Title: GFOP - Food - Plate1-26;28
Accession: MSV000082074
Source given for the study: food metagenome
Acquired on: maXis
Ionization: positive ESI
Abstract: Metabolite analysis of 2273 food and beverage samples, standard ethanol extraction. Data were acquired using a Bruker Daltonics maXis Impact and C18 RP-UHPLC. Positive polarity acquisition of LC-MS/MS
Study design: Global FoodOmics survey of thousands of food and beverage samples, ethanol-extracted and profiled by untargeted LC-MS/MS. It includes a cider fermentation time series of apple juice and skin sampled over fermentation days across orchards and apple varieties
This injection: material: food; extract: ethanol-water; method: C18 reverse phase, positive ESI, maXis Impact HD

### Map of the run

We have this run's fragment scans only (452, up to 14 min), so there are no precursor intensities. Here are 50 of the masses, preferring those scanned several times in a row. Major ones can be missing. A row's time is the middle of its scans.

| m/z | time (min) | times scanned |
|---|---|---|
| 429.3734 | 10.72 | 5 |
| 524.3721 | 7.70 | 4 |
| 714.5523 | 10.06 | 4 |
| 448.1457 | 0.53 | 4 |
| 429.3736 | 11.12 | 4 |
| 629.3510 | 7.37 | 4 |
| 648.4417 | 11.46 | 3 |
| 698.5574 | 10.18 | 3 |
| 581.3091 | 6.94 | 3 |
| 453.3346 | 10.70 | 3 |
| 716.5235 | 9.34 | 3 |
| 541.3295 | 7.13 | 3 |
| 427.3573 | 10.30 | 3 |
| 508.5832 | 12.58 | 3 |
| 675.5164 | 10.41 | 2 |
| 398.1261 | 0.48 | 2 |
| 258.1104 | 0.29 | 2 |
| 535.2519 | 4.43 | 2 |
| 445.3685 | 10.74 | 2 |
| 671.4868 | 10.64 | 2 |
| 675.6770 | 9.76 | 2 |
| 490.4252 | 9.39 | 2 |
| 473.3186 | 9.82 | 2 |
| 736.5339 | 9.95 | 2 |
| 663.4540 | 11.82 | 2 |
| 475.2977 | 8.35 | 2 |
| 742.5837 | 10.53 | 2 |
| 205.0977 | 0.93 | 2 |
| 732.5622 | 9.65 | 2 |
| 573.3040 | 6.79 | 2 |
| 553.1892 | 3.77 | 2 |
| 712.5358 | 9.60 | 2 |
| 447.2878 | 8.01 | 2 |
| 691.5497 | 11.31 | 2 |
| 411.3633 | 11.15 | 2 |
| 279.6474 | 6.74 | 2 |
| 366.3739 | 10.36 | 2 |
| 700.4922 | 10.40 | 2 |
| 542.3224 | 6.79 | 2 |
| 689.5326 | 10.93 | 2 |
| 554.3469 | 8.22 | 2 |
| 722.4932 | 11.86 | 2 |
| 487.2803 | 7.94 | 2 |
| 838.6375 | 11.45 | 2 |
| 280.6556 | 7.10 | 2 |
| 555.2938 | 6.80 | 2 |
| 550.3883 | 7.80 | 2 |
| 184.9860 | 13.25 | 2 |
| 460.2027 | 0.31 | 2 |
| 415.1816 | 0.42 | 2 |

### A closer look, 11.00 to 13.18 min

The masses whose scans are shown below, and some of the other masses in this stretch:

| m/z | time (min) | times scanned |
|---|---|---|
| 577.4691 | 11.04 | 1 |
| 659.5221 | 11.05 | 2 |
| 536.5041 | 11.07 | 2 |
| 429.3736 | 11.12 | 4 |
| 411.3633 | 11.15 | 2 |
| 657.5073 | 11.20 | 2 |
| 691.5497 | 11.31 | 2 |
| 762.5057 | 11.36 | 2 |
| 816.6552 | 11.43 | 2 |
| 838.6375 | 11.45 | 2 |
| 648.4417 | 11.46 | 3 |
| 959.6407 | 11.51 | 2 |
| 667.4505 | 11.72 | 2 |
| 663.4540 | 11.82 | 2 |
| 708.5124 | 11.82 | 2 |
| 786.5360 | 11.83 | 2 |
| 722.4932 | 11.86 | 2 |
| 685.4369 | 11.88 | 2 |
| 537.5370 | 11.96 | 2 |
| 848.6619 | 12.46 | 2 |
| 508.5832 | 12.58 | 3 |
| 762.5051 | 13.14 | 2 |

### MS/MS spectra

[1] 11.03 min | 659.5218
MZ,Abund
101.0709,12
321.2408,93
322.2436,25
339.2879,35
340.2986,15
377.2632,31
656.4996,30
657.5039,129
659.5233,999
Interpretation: Composition C39H72NaO6+; not identified further. This scan alone may not settle the call.

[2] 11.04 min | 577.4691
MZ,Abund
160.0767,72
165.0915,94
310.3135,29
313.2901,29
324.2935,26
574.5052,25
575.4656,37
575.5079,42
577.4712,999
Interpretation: Tentative composition C36H62N2NaO2+. Another ion of the same compound would help confirm this. Estimated probability 0.71.
Peaks: 160.0767: C10H10NO+; 165.0915: C10H13O2+; 313.2901: C23H37+

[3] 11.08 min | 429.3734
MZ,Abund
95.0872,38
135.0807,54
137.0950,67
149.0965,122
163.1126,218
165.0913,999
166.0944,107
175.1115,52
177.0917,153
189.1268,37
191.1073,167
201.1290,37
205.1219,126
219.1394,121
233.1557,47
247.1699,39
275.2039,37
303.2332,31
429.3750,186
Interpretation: Composition C29H49O2+; not identified further. Estimated probability 0.96. Class: Prenol lipids.
Peaks: 135.0807: C9H11O+; 149.0965: C10H13O+; 163.1126: C11H15O+; 165.0913: C10H13O2+; 175.1115: C12H15O+; 177.0917: C11H13O2+; 191.1073: C12H15O2+; 205.1219: C13H17O2+; 429.3750: precursor

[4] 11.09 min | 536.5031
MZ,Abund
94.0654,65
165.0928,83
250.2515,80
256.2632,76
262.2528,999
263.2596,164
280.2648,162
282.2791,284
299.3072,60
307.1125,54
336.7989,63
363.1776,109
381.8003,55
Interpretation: Tentatively the lipid Cer 34:2;O2 (C34H65NO3, [M+H]+). Estimated probability 0.52.
Peaks: 94.0654: C6H8N+; 256.2632: C16H34NO+; 262.2528: C18H32N+; 280.2648: C18H34NO+; 282.2791: C18H36NO+

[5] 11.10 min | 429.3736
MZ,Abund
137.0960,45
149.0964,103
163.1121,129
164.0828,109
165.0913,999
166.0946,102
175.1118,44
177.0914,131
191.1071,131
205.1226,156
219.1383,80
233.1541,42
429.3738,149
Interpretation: Composition C29H49O2+; not identified further. Estimated probability 0.96.
Peaks: 137.0960: C9H13O+; 149.0964: C10H13O+; 163.1121: C11H15O+; 164.0828: C10H12O2+•; 165.0913: C10H13O2+; 175.1118: C12H15O+; 177.0914: C11H13O2+; 191.1071: C12H15O2+; 205.1226: C13H17O2+; 219.1383: C14H19O2+; 233.1541: C15H21O2+; 429.3738: precursor

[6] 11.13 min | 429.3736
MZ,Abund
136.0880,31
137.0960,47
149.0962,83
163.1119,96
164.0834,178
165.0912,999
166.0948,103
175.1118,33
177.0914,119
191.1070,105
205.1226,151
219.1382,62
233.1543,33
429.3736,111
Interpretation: Composition C29H49O2+; not identified further. Estimated probability 0.96.
Peaks: 137.0960: C9H13O+; 149.0962: C10H13O+; 163.1119: C11H15O+; 164.0834: C10H12O2+•; 165.0912: C10H13O2+; 177.0914: C11H13O2+; 191.1070: C12H15O2+; 205.1226: C13H17O2+; 219.1382: C14H19O2+; 429.3736: precursor

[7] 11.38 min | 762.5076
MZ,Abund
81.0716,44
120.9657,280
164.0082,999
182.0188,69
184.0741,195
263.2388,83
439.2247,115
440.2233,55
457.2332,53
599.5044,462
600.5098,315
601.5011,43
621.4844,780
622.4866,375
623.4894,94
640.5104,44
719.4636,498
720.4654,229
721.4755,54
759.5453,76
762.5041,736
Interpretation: Composition C41H74NNaO8P+; not identified further. Estimated probability 0.95.
Peaks: 164.0082: C2H8NNaO4P+; 182.0188: C2H10NNaO5P+; 439.2247: C23H36O6P+; 457.2332: C21H39NaO7P+; 599.5044: C39H67O4+; 621.4844: C39H66NaO4+; 719.4636: C39H69NaO8P+ loss of C2H5N; 762.5041: precursor

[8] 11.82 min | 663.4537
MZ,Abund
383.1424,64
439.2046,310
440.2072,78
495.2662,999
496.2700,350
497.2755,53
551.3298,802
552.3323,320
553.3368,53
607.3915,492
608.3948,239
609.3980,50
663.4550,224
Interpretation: Level 2: Tris(2,4-di-tert-butylphenyl)phosphate | C42H63O4P | [M+H]+ | CC(C)(C)c1ccc(OP(=O)(Oc2ccc(C(C)(C)C)cc2C(C)(C)C)Oc2ccc(C(C)(C)C)cc2C(C)(C)C)c(C(C)(C)C)c1.
Peaks: 383.1424: C22H24O4P+; 439.2046: C26H32O4P+; 495.2662: C30H40O4P+; 551.3298: C34H48O4P+; 607.3915: C38H56O4P+ loss of C4H8; 663.4550: precursor

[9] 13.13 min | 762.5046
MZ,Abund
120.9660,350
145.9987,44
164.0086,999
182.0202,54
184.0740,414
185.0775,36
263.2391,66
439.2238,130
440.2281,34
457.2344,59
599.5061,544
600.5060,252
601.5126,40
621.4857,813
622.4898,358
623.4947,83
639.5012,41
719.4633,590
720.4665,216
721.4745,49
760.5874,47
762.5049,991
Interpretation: Composition C41H74NNaO8P+; not identified further. Estimated probability 0.95.
Peaks: 145.9987: C2H6NNaO3P+; 164.0086: C2H8NNaO4P+; 599.5061: C39H67O4+; 621.4857: C39H66NaO4+; 719.4633: C39H69NaO8P+ loss of C2H5N; 762.5049: precursor

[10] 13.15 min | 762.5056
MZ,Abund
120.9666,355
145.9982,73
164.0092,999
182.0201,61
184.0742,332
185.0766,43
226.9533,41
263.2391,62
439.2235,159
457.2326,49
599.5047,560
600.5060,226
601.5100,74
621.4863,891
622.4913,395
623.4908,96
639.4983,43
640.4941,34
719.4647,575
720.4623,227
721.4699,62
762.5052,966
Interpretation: Composition C41H74NNaO8P+; not identified further. Estimated probability 0.95.
Peaks: 145.9982: C2H6NNaO3P+; 164.0092: C2H8NNaO4P+; 182.0201: C2H10NNaO5P+; 457.2326: C21H39NaO7P+; 599.5047: C39H67O4+; 719.4647: C39H69NaO8P+ loss of C2H5N; 762.5052: precursor

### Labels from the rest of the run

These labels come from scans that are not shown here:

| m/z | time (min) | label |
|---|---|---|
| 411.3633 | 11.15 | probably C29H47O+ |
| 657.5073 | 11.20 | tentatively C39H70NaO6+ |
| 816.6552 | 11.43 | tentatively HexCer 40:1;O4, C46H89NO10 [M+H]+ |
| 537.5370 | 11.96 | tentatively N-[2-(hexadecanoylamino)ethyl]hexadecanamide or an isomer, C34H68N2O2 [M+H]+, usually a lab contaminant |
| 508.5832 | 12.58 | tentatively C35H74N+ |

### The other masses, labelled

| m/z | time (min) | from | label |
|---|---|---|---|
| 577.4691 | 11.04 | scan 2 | tentatively C36H62N2NaO2+ |
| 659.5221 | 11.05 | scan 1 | probably C39H72NaO6+ |
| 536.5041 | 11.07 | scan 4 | tentatively Cer 34:2;O2, C34H65NO3 [M+H]+ |
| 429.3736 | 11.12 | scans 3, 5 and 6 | C29H49O2+ |
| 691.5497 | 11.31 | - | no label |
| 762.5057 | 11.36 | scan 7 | C41H74NNaO8P+ |
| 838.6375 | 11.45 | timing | probably [M+Na]+ of the molecule that gives 816.6552 (tentatively HexCer 40:1;O4) |
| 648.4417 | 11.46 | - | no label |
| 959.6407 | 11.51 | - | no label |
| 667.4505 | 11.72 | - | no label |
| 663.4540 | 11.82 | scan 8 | putatively Tris(2,4-di-tert-butylphenyl)phosphate, C42H63O4P [M+H]+, usually a lab contaminant |
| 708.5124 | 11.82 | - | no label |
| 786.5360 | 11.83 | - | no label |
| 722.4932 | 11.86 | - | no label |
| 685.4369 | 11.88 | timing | probably [M+Na]+ of the molecule that gives 663.4540 (putatively Tris(2,4-di-tert-butylphenyl)phosphate), usually a lab contaminant |
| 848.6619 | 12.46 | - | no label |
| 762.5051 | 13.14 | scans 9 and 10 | C41H74NNaO8P+ |

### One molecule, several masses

- At 11.43 min, 2 masses probably come from one molecule, tentatively HexCer 40:1;O4 (C46H89NO10): 816.6552 [M+H]+ and 838.6375 [M+Na]+.
- At 11.82 min, 2 masses probably come from one molecule, putatively Tris(2,4-di-tert-butylphenyl)phosphate (C42H63O4P), usually a lab contaminant: 663.4540 [M+H]+ and 685.4369 [M+Na]+.